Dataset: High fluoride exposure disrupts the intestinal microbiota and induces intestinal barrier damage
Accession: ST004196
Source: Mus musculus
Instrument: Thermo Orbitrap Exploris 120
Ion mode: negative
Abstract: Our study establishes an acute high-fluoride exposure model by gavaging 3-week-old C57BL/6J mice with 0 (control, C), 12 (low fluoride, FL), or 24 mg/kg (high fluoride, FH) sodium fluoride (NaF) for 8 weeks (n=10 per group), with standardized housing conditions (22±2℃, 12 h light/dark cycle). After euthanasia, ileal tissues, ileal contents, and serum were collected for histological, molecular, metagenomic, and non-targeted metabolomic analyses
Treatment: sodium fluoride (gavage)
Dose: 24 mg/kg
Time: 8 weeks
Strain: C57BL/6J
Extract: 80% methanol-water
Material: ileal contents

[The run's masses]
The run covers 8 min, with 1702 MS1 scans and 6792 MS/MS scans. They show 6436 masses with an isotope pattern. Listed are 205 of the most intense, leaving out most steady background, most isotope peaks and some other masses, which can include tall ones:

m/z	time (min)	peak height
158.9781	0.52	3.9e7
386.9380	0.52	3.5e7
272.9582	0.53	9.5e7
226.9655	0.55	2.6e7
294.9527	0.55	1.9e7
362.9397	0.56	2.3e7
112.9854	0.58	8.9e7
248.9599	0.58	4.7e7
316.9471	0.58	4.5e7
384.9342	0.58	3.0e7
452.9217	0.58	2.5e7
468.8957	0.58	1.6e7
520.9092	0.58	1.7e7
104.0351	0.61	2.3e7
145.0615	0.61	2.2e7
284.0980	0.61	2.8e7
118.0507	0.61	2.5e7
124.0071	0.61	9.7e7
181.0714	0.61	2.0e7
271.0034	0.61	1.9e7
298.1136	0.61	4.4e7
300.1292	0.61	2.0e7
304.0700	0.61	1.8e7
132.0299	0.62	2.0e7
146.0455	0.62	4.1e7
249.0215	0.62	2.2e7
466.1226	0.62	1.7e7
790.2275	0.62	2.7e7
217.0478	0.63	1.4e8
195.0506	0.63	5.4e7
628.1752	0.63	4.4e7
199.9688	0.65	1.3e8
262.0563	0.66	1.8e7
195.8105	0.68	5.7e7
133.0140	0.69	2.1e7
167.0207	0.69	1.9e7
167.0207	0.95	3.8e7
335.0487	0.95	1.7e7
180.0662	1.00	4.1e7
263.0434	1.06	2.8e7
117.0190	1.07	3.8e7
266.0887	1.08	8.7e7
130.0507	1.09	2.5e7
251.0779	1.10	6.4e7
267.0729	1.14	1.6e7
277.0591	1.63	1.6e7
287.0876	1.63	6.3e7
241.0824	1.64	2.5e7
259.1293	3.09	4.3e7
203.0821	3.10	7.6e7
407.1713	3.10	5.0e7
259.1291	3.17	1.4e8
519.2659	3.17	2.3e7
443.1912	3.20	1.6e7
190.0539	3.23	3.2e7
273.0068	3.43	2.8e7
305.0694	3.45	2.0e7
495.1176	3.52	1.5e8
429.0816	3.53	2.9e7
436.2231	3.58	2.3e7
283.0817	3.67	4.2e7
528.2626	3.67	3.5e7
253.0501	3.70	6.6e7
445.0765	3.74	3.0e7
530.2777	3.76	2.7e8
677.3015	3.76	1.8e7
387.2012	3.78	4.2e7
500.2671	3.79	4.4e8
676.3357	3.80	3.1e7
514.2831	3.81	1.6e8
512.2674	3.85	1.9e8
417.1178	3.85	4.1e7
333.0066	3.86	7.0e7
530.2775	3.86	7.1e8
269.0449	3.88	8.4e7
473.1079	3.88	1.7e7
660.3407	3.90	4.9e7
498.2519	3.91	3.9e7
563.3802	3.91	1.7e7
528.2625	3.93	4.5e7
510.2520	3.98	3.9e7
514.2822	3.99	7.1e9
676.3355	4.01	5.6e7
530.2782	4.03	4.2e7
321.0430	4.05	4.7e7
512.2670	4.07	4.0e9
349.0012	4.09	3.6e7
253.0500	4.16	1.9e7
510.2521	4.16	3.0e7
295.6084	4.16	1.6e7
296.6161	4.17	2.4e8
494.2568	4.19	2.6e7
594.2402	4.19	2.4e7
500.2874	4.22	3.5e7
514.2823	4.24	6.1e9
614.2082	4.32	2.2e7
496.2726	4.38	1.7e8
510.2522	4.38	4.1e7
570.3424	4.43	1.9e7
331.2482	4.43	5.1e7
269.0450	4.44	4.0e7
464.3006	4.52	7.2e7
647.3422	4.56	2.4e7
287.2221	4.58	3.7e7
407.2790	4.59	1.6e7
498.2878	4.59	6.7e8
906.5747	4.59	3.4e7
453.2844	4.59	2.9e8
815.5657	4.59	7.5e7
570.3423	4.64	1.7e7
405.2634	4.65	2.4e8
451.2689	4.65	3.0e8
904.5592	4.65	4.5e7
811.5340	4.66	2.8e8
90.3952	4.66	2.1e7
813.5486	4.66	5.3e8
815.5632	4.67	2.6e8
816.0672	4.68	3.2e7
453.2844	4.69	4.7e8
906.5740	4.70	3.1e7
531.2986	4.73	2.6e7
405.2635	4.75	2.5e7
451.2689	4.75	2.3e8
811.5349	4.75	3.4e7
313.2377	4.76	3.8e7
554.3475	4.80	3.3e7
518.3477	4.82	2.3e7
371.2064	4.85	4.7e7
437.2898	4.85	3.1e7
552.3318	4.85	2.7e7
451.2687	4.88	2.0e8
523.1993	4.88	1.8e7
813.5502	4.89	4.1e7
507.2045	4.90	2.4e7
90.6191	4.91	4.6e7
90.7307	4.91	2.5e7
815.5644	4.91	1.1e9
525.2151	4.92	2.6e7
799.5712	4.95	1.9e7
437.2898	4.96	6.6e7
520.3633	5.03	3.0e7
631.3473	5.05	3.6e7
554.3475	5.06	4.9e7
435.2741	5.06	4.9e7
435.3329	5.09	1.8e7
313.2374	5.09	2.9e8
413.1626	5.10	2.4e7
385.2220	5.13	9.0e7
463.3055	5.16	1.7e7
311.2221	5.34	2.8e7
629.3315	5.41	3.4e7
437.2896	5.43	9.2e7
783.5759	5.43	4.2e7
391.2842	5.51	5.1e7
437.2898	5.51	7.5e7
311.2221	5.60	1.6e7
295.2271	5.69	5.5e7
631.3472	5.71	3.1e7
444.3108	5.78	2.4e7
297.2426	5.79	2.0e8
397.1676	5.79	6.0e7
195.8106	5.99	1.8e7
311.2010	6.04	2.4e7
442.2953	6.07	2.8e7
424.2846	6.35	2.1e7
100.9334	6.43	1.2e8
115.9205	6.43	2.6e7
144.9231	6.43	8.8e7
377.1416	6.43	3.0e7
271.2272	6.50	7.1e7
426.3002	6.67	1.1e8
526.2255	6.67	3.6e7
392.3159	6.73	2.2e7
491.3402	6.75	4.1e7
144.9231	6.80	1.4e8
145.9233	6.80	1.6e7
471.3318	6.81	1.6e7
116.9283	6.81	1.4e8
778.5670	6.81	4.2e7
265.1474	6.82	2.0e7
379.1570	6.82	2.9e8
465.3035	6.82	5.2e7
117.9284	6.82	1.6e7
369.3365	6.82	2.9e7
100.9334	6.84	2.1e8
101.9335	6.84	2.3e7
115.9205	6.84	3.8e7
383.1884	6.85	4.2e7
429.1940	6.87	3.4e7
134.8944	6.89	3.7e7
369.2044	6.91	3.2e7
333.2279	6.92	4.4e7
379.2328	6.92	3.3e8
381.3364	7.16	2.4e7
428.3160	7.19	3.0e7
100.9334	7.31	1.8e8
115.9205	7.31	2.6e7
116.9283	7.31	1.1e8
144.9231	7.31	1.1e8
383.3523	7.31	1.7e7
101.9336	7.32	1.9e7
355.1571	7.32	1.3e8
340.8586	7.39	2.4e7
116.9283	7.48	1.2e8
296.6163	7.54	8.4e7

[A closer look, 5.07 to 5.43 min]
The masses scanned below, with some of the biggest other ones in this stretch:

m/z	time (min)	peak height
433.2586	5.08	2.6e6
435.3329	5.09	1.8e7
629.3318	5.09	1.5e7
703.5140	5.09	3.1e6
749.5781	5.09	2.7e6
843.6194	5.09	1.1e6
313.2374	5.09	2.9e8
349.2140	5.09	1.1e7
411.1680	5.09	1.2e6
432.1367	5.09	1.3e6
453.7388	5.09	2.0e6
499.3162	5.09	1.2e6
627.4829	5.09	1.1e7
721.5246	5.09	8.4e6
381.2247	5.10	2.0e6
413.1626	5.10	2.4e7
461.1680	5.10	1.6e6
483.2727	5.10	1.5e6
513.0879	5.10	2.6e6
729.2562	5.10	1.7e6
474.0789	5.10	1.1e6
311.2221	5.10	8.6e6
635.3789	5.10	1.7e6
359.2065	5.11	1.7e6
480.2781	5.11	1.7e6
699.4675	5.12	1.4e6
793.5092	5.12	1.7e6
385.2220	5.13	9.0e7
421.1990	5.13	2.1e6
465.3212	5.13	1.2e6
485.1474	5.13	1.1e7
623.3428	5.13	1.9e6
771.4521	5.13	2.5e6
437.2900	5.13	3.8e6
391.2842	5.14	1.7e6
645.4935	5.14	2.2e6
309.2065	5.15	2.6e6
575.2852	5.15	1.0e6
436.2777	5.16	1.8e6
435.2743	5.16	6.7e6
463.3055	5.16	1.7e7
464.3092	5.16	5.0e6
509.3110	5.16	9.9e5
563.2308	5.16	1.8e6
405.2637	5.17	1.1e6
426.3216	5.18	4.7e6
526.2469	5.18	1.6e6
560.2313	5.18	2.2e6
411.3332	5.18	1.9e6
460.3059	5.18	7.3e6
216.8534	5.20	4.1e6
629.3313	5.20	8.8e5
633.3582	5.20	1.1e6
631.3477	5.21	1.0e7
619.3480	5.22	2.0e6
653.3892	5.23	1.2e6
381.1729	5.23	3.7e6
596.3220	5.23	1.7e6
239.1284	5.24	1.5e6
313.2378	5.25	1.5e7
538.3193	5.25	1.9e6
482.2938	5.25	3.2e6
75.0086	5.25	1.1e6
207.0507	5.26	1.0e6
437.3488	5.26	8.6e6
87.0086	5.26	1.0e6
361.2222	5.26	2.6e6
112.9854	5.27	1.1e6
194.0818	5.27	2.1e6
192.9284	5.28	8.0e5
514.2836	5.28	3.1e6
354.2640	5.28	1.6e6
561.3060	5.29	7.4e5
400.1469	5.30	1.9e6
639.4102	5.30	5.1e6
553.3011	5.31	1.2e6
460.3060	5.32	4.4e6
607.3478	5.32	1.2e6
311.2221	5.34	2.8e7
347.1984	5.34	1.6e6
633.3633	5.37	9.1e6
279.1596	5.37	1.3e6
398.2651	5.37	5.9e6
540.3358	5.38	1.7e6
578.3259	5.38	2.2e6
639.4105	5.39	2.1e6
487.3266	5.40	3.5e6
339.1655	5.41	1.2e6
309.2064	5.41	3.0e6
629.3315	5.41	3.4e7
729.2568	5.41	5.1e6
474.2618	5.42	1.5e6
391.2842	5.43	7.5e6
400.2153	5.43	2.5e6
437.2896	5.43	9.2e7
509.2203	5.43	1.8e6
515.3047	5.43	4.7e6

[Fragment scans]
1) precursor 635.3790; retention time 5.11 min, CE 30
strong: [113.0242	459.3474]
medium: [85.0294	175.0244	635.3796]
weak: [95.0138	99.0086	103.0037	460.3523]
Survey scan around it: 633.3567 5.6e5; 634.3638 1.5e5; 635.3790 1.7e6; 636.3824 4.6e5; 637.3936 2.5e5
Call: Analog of Olean-12-en-28-oic acid, 3-(beta-D-glucopyranuronosyloxy)-23-hydroxy-, (3beta,5xi,9xi,18xi)- (CC1(C)CCC2(C(=O)O)CCC3(C)C(=CCC4C5(C)CCC(OC6OC(C(=O)O)C(O)C(O)C6O)C(C)(CO)C5CCC43C)C2C1); mass difference -12.0000, -C. That gives C35H56O10 ([M-H]-). Treat the relationship as a lead only.
Peak assignments:
  635.3796: precursor
  459.3474: C29H47O4- (loss of C6H8O6)
  175.0244: C6H7O6-
  113.0242: C5H5O3-
  99.0086: C4H3O3-
  85.0294: C4H5O2-

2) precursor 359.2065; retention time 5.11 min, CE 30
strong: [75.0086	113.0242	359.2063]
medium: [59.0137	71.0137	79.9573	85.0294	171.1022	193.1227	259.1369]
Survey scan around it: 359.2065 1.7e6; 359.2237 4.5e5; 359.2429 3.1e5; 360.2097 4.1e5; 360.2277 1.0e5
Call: Composition C18H31O7-; not identified further. Estimated probability 1.00.
Peak assignments:
  359.2063: precursor
  193.1227: C12H17O2- (loss of C6H14O5)
  171.1022: C9H15O3- (loss of C9H16O4)
  113.0242: C5H5O3-
  85.0294: C4H5O2-
  75.0086: C2H3O3-
  71.0137: C3H3O2-
  59.0137: C2H3O2-

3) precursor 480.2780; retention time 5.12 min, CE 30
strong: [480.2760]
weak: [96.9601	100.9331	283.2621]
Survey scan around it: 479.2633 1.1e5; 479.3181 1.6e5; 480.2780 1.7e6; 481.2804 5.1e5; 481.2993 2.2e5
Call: Best ion formula, uncertain: C26H42NO5S-. This ion alone may not settle the call.

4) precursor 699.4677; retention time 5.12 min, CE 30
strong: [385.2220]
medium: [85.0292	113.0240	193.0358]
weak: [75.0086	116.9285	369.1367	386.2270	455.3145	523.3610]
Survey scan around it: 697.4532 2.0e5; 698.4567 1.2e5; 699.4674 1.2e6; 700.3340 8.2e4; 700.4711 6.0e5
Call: Best ion formula, uncertain: C38H67O11-. Estimated probability 0.61.
Peak assignments:
  385.2220: C20H33O7-
  193.0358: C6H9O7-
  113.0240: C5H5O3-
  85.0292: C4H5O2-
  75.0086: C2H3O3-

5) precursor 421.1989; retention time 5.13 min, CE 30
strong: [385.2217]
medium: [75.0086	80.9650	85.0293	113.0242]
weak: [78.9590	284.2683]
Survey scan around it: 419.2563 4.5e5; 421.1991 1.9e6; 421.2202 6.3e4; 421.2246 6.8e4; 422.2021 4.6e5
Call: C20H34ClO7-; most likely C20H34O7 as [M+Cl]-. No structure assigned. This ion alone may not settle the call. Estimated probability 0.92.
Peak assignments:
  385.2217: C20H33O7- (loss of HCl)
  113.0242: C5H5O3-
  85.0293: C4H5O2-
  78.9590: CClO2-
  75.0086: C2H3O3-

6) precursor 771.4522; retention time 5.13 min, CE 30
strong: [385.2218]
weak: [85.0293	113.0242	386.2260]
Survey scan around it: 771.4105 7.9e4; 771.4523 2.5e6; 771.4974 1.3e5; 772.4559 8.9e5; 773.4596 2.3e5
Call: Comes out with scan 5, and together they fit one molecule, C20H34O7, as [M+Cl]- there and [2M-H]- here. Without that clue: The ion at 385.2218 would be the monomer if this is a proton-bound dimer. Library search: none. No formula scored well.

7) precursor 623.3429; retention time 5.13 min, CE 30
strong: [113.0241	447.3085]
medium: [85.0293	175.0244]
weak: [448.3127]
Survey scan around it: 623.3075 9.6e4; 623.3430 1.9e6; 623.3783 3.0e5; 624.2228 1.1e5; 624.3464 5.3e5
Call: Best ion formula, uncertain: C33H51O11-.

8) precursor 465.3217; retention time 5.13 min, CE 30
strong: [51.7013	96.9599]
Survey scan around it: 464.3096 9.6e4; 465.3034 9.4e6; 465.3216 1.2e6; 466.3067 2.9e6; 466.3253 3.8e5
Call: Best ion formula, uncertain: C27H45O6-. A better scan would help confirm this. The spectrum may be mixed.

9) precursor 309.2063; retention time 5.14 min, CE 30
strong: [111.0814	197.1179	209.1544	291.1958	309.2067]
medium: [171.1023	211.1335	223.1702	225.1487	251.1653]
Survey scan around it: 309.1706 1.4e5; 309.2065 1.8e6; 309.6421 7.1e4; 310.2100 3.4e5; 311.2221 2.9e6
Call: Composition C18H29O4-; not identified further. A better scan would help confirm this. Estimated probability 0.98.
Peak assignments:
  309.2067: precursor
  291.1958: C18H27O3- (loss of H2O)
  251.1653: C15H23O3- (loss of C3H6O)
  225.1487: C13H21O3- (loss of C5H8O)
  223.1702: C14H23O2- (loss of C4H6O2)
  211.1335: C12H19O3- (loss of C6H10O)
  209.1544: C13H21O2- (loss of C5H8O2)
  197.1179: C11H17O3- (loss of C7H12O)
  171.1023: C9H15O3- (loss of C9H14O)
  111.0814: C7H11O- (loss of C11H18O3)

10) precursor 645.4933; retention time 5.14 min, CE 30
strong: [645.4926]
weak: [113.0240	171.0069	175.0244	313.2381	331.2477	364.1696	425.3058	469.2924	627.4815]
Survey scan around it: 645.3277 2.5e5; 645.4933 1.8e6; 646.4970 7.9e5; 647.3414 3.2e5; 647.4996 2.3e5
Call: C36H69O9-; most likely C36H70O9 as [M-H]-. No structure assigned. A better scan would help confirm this. Estimated probability 0.72.
Candidates for C36H70O9 [M-H]-, with the chance of each:
  O=C(O)CCCCCCCC(O)C(O)CCCCCCCCOC(=O)CCCCCCCC(O)C(O)CCCCCCCCO, p=17%
  O=C(O)CCCCCCCC(OC(CCCCCCCC(=O)O)C(O)CCCCCCCCO)C(O)CCCCCCCCO (in silico), p=3%
  something else, p=80%
Peak assignments:
  645.4926: precursor
  627.4815: C36H67O8- (loss of H2O)
  331.2477: C18H35O5-
  313.2381: C18H33O4-
  175.0244: C6H7O6-
  113.0240: C5H5O3-

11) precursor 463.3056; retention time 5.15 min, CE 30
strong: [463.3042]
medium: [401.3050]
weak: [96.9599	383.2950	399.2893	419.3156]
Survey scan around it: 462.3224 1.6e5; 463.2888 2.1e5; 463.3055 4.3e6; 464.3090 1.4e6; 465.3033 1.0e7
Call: Composition C27H43O6-; not identified further. Estimated probability 1.00. Class: Steroids and steroid derivatives.
Peak assignments:
  463.3042: precursor
  419.3156: C26H43O4- (loss of CO2)
  401.3050: C26H41O3- (loss of CH2O3)
  399.2893: C26H39O3- (loss of CH2O2 + H2O)
  383.2950: C26H39O2- (loss of CH4O4)

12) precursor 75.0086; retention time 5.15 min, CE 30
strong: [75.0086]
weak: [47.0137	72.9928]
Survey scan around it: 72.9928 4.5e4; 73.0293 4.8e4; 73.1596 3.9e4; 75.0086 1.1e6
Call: Composition C2H3O3-; not identified further. A better scan would help confirm this.

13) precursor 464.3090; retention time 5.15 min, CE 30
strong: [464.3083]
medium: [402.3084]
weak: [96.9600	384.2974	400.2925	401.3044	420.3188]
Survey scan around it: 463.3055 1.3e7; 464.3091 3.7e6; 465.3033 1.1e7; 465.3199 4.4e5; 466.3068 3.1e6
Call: Composition C27H43O6-; not identified further. What was isolated is the M+1 isotope of that ion.

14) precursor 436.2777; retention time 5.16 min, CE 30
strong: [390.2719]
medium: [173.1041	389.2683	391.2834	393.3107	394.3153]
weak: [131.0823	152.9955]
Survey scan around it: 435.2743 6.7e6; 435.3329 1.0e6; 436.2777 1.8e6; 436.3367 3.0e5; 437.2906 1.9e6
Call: Composition C25H39O6-; not identified further. What was isolated is the M+1 isotope of that ion.

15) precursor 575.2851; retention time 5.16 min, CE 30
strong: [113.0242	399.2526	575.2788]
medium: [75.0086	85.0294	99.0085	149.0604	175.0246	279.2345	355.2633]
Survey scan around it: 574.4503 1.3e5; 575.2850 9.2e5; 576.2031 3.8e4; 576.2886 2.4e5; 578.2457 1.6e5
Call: Composition C31H43O10-; not identified further. Estimated probability 0.97.
Peak assignments:
  575.2788: precursor
  399.2526: C25H35O4- (loss of C6H8O6)
  355.2633: C24H35O2-
  175.0246: C6H7O6-
  149.0604: C9H9O2-
  113.0242: C5H5O3-
  99.0085: C4H3O3-
  85.0294: C4H5O2-
  75.0086: C2H3O3-

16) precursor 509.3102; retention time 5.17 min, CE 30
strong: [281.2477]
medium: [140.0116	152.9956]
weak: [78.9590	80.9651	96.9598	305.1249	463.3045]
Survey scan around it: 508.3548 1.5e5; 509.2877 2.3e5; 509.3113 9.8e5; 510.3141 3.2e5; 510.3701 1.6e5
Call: Best ion formula, uncertain: C28H45O8-. This ion alone may not settle the call. Estimated probability 0.90.
Peak assignments:
  463.3045: C27H43O6- (loss of CH2O2)
  281.2477: C18H33O2-
  140.0116: C6H4O4-•

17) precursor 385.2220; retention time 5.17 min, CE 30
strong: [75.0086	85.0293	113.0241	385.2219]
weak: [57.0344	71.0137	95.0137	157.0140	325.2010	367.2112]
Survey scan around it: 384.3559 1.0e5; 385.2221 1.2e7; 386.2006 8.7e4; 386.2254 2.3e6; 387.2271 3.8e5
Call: Comes out with scan 5, and together they fit one molecule, C20H34O7, as [M+Cl]- there and [M-H]- here. The ion is then C20H33O7-.
Peak assignments:
  385.2219: precursor
  367.2112: C20H31O6- (loss of H2O)
  325.2010: C18H29O5- (loss of C2H4O2)
  157.0140: C6H5O5-
  113.0241: C5H5O3-
  95.0137: C5H3O2-
  85.0293: C4H5O2-
  75.0086: C2H3O3-
  71.0137: C3H3O2-
  57.0344: C3H5O-

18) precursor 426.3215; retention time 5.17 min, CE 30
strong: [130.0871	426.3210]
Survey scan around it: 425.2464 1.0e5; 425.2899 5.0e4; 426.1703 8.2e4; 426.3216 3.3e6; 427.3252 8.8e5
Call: C24H44NO5-; most likely C24H45NO5 as [M-H]-. No structure assigned. Estimated probability 0.99.
Candidates for C24H45NO5 [M-H]-, with the chance of each:
  CC(C)CC(NC(=O)CCCCCCCC1OC1CCCCCCCCO)C(=O)O (in silico), p=9%
  CCC(C)C(NC(=O)CCCCCCCC1OC1CCCCCCCCO)C(=O)O (in silico), p=8%
  something else, p=83%
Peak assignments:
  426.3210: precursor
  130.0871: C6H12NO2-

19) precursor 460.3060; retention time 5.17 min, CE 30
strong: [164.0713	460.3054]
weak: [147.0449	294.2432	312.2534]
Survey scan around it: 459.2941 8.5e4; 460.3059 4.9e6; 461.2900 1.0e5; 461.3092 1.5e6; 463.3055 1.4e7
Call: Composition C27H42NO5-; not identified further. Estimated probability 1.00. Class: Carboxylic acids and derivatives.
Peak assignments:
  460.3054: precursor
  312.2534: C18H34NO3- (loss of C9H8O2)
  294.2432: C18H32NO2- (loss of C9H10O3)
  164.0713: C9H10NO2-
  147.0449: C9H7O2-

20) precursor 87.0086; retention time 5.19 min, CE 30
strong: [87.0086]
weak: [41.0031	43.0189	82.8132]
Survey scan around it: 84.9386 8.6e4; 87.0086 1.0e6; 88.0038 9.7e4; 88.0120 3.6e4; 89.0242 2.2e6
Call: Composition C3H3O3-; not identified further. May be an in-source fragment. Estimated probability 1.00.
Peak assignments:
  87.0086: precursor
  43.0189: C2H3O- (loss of CO2)
  41.0031: C2HO- (loss of CH2O2)

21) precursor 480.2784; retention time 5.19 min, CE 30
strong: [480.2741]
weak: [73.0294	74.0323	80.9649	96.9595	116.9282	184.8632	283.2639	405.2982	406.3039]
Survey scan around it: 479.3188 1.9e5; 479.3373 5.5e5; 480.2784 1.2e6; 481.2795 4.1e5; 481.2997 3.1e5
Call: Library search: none. Formula candidates: C26H42NO5S-, score 0.32.

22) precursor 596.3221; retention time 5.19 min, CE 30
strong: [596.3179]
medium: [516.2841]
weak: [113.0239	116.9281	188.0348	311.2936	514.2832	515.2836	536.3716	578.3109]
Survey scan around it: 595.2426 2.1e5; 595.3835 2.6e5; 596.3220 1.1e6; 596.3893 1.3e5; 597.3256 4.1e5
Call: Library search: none. No formula scored well. Losses from the precursor: H2O to 578.3109.

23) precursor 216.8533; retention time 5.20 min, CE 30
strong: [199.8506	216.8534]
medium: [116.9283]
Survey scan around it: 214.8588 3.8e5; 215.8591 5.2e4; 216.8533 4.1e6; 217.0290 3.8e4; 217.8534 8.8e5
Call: Likely inorganic or metal-containing ion. Estimated probability 0.80.

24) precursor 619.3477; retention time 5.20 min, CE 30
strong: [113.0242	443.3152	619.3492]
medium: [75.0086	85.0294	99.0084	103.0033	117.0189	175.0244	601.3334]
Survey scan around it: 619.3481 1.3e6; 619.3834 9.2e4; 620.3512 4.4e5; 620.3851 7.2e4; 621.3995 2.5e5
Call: Composition C34H51O10-; not identified further. Estimated probability 0.96.
Peak assignments:
  619.3492: precursor
  443.3152: C28H43O4- (loss of C6H8O6)
  175.0244: C6H7O6-
  117.0189: C4H5O4-
  113.0242: C5H5O3-
  103.0033: C3H3O4-
  99.0084: C4H3O3-
  85.0294: C4H5O2-
  75.0086: C2H3O3-

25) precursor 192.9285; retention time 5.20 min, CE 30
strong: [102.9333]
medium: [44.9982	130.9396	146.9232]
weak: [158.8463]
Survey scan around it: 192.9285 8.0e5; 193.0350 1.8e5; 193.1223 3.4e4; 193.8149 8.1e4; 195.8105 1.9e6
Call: Likely inorganic or metal-containing ion. Estimated probability 0.80.

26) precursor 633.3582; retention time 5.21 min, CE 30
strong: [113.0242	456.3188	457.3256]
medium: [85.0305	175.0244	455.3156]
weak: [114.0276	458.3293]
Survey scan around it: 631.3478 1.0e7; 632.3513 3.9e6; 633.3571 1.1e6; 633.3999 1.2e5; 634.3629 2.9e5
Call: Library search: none. No formula scored well. Losses from the precursor: C6H8O6 to 457.3256.

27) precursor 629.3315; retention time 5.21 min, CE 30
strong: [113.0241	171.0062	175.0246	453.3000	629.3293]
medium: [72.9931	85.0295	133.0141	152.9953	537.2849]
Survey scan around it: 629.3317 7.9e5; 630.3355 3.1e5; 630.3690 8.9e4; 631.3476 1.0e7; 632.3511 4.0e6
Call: Best ion formula, uncertain: C35H49O10-. Estimated probability 0.66.
Peak assignments:
  629.3293: precursor
  537.2849: C32H41O7- (loss of C3H8O3)
  453.3000: C29H41O4- (loss of C6H8O6)
  175.0246: C6H7O6-
  133.0141: C4H5O5-
  113.0241: C5H5O3-
  85.0295: C4H5O2-
  72.9931: C2HO3-

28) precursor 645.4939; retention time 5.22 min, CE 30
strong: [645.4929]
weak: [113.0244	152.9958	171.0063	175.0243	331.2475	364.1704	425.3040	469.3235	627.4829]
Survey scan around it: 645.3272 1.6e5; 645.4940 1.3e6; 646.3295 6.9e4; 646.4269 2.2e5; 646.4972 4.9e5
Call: C36H69O9-; most likely C36H70O9 as [M-H]-. No structure assigned. A better scan would help confirm this. Estimated probability 0.72.
Candidates for C36H70O9 [M-H]-, with the chance of each:
  O=C(O)CCCCCCCC(O)C(O)CCCCCCCCOC(=O)CCCCCCCC(O)C(O)CCCCCCCCO, p=17%
  O=C(O)CCCCCCCC(OC(CCCCCCCC(=O)O)C(O)CCCCCCCCO)C(O)CCCCCCCCO (in silico), p=3%
  something else, p=80%
Peak assignments:
  645.4929: precursor
  627.4829: C36H67O8- (loss of H2O)
  331.2475: C18H35O5-
  175.0243: C6H7O6-
  113.0244: C5H5O3-

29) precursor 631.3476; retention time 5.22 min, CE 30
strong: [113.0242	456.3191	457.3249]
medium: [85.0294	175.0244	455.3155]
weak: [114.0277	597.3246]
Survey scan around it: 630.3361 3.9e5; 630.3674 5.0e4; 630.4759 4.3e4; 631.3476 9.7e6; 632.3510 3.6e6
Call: C35H51O10-; most likely C35H52O10 as [M-H]-. No structure assigned. Some main peaks are unassigned, so the spectrum may be mixed.

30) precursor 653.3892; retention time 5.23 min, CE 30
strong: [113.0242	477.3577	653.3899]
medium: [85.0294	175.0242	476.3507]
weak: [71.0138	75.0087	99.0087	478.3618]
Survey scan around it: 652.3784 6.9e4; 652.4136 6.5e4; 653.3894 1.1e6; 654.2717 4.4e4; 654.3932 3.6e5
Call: Composition C35H57O11-; not identified further. Estimated probability 0.99.
Peak assignments:
  653.3899: precursor
  477.3577: C29H49O5- (loss of C6H8O6)
  476.3507: C29H48O5-•
  175.0242: C6H7O6-
  113.0242: C5H5O3-
  99.0087: C4H3O3-
  85.0294: C4H5O2-
  75.0087: C2H3O3-
  71.0138: C3H3O2-

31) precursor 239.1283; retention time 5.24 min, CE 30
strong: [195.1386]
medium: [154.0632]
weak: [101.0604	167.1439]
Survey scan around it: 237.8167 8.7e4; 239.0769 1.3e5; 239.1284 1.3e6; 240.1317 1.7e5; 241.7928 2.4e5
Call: C13H19O4-; most likely C13H20O4 as [M-H]-. No structure assigned. Estimated probability 0.99.
Candidates for C13H20O4 [M-H]-, with the chance of each:
  CC(C)CC(=O)C1=C(O)C(CC(C)C)OC1=O, p=7%
  CC(C)(C)C(=O)C1(O)OC(=O)C=C1C(C)(C)C (in silico), p=7%
  something else, p=86%
Peak assignments:
  195.1386: C12H19O2- (loss of CO2)
  167.1439: C11H19O- (loss of C2O3)
  154.0632: C8H10O3-•
  101.0604: C5H9O2- (loss of C8H10O2)

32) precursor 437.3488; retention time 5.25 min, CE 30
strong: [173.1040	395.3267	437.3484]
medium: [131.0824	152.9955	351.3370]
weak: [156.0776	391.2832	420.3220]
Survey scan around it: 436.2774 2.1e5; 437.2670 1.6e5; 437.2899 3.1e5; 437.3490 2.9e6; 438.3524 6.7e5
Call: Likely the lipid FA 18:1 amide of arginine (C24H46N4O3, [M-H]-). Estimated probability 0.73.
Peak assignments:
  437.3484: precursor
  420.3220: C24H42N3O3- (loss of NH3)
  395.3267: C23H43N2O3- (loss of CH2N2)
  351.3370: C22H43N2O- (loss of C2H2N2O2)
  173.1040: C6H13N4O2-
  156.0776: C6H10N3O2-
  131.0824: C5H11N2O2-

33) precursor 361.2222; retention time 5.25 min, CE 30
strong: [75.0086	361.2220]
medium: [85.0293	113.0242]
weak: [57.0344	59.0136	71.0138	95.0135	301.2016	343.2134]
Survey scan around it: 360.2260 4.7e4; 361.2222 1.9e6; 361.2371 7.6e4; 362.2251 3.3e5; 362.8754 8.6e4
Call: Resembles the [M-H]- spectrum of Androsterone glucuronide (CC12CCC3C(CCC4CC(OC5OC(C(=O)O)C(O)C(O)C5O)CCC43C)C1CCC2=O, m/z 465.2494); the precursor differs by -C7H4O. That gives C18H34O7 ([M-H]-).
Peak assignments:
  361.2220: precursor
  301.2016: C16H29O5- (loss of C2H4O2)
  113.0242: C5H5O3-
  95.0135: C5H3O2-
  85.0293: C4H5O2-
  75.0086: C2H3O3-
  71.0138: C3H3O2-
  59.0136: C2H3O2-
  57.0344: C3H5O-

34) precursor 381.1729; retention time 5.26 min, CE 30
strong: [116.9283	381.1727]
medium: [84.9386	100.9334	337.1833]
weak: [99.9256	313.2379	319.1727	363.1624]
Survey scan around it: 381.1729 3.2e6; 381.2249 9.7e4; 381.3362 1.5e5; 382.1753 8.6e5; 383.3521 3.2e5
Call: Reads as chromium adduct ion (CrC18H33O5-). Estimated probability 0.50.

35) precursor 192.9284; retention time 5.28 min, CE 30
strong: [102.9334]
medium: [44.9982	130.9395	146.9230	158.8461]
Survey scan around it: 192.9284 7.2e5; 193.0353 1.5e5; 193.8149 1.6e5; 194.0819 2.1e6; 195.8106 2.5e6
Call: Likely inorganic or metal-containing ion. Estimated probability 0.80.

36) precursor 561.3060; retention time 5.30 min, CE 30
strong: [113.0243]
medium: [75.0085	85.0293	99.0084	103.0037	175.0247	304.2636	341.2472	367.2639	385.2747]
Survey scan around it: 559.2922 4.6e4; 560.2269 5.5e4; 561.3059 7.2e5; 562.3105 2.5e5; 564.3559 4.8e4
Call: Best ion formula, uncertain: C31H45O9-. Estimated probability 0.81.
Peak assignments:
  385.2747: C25H37O3- (loss of C6H8O6)
  367.2639: C25H35O2- (loss of C6H10O7)
  341.2472: C23H33O2-
  175.0247: C6H7O6-
  113.0243: C5H5O3-
  103.0037: C3H3O4-
  99.0084: C4H3O3-
  85.0293: C4H5O2-
  75.0085: C2H3O3-

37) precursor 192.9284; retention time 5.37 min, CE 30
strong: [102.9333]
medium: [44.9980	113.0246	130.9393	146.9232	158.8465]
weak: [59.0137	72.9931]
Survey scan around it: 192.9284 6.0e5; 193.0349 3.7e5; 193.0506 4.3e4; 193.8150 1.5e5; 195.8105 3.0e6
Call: Likely inorganic or metal-containing ion. Estimated probability 0.80.

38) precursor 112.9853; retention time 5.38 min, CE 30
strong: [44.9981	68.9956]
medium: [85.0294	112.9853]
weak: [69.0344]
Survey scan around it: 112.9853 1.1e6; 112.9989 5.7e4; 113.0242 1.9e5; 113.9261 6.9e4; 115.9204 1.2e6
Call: Composition C2F3O2-; not identified further. Some main peaks are unassigned, so the spectrum may be mixed.

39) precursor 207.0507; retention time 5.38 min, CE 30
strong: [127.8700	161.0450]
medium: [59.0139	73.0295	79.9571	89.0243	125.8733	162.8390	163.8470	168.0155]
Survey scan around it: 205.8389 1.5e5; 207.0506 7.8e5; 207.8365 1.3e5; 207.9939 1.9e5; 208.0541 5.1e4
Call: Composition C7H11O7-; not identified further. Some main peaks are unassigned, so the spectrum may be mixed.

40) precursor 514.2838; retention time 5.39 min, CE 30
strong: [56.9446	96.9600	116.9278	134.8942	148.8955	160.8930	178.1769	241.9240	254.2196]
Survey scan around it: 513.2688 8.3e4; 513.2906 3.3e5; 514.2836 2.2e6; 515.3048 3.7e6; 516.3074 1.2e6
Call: Best ion formula, uncertain: C26H44NO7S-. May be an in-source fragment. Some main peaks are unassigned, so the spectrum may be mixed.

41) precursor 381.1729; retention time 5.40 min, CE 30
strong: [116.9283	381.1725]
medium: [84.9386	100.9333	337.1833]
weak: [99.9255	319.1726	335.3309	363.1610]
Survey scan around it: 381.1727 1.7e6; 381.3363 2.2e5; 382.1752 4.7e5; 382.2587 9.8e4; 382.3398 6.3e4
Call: Reads as chromium adduct ion (CrC18H33O5-). Estimated probability 0.50.

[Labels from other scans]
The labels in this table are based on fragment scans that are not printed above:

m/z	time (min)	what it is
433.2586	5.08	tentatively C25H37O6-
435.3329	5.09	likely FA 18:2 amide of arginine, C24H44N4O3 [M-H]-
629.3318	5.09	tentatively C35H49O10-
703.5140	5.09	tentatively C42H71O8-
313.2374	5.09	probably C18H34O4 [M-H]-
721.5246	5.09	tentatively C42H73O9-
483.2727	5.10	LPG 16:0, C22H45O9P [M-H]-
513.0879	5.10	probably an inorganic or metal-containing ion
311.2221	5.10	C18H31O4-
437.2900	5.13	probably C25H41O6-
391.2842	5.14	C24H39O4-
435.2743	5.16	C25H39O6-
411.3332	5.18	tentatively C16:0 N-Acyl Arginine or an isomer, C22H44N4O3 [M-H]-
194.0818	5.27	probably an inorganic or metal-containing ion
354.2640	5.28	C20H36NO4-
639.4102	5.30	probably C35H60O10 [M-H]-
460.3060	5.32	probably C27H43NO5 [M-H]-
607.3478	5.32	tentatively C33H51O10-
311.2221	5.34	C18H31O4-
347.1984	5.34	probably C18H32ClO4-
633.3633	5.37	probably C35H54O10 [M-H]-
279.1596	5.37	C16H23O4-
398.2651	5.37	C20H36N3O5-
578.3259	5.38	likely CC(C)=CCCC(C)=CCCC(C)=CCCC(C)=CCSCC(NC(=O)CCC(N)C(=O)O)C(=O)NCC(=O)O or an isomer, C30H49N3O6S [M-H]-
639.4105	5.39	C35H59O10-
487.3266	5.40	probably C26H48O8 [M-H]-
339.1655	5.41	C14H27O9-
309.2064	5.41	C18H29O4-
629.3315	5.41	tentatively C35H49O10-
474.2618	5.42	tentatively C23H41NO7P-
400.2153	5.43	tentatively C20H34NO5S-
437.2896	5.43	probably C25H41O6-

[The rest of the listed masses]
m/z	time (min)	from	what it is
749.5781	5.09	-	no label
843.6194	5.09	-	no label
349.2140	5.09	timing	probably [M+Cl]- of the molecule that gives 313.2374 (C18H34O4)
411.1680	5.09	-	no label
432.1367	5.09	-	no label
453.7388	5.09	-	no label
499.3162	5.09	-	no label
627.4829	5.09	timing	probably [2M-H]- of the molecule that gives 313.2374 (C18H34O4)
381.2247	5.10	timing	probably [M-H+HCOONa]- of the molecule that gives 313.2374 (C18H34O4)
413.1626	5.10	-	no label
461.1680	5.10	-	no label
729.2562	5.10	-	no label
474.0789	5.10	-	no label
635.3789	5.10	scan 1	probably C35H56O10 [M-H]-
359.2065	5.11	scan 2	C18H31O7-
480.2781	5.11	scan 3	tentatively C26H42NO5S-
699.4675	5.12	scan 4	tentatively C38H67O11-
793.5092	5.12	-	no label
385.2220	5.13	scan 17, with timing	probably [M-H]- of the molecule that gives 421.1990 (C20H34O7)
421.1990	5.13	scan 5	probably C20H34O7 [M+Cl]-
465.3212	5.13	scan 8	tentatively C27H45O6- (the spectrum may be mixed)
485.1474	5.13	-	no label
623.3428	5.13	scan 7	tentatively C33H51O11-
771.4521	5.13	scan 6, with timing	probably [2M-H]- of the molecule that gives 421.1990 (C20H34O7)
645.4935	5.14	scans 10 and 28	probably C36H70O9 [M-H]-
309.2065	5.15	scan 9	probably C18H29O4-
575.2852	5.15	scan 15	C31H43O10-
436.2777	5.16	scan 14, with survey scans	probably an isotope peak of 435.2743
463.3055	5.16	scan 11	C27H43O6-
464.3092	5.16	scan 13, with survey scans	probably an isotope peak of 463.3055
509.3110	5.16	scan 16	tentatively C28H45O8-
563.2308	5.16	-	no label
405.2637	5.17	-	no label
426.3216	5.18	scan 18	probably C24H45NO5 [M-H]-
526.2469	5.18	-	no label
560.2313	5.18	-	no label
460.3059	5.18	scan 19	C27H42NO5-
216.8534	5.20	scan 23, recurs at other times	probably an inorganic or metal-containing ion (perhaps background, or a peak's tail)
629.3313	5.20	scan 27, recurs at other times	tentatively C35H49O10- (perhaps background, or a peak's tail)
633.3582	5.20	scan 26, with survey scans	probably an isotope peak of 631.3477
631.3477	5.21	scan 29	probably C35H52O10 [M-H]- (the spectrum may be mixed)
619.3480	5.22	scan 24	C34H51O10-
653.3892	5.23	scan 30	C35H57O11-
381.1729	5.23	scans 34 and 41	probably a chromium adduct ion
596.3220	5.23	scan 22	no label
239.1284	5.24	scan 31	probably C13H20O4 [M-H]-
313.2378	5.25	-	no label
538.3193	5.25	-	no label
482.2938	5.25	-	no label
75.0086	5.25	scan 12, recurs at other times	probably C2H3O3- (perhaps background, or a peak's tail)
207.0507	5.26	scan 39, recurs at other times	probably C7H11O7- (the spectrum may be mixed) (perhaps background, or a peak's tail)
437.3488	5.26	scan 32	likely FA 18:1 amide of arginine, C24H46N4O3 [M-H]-
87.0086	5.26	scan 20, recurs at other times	C3H3O3- (perhaps background, or a peak's tail)
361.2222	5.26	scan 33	probably C18H34O7 [M-H]-
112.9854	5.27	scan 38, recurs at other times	probably C2F3O2- (the spectrum may be mixed) (perhaps background, or a peak's tail)
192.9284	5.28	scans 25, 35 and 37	probably an inorganic or metal-containing ion
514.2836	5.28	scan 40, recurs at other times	tentatively C26H44NO7S- (the spectrum may be mixed) (perhaps background, or a peak's tail)
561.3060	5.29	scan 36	tentatively C31H45O9-
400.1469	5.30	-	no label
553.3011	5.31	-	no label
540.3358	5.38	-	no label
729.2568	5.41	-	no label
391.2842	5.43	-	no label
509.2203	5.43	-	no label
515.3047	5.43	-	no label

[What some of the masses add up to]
- At 5.09 min, 4 masses probably come from one molecule, C18H34O4: 313.2374 [M-H]-, 349.2140 [M+Cl]-, 381.2247 [M-H+HCOONa]- and 627.4829 [2M-H]-.
- At 5.13 min, 3 masses probably come from one molecule, C20H34O7: 421.1990 [M+Cl]-, 385.2220 [M-H]- and 771.4521 [2M-H]-.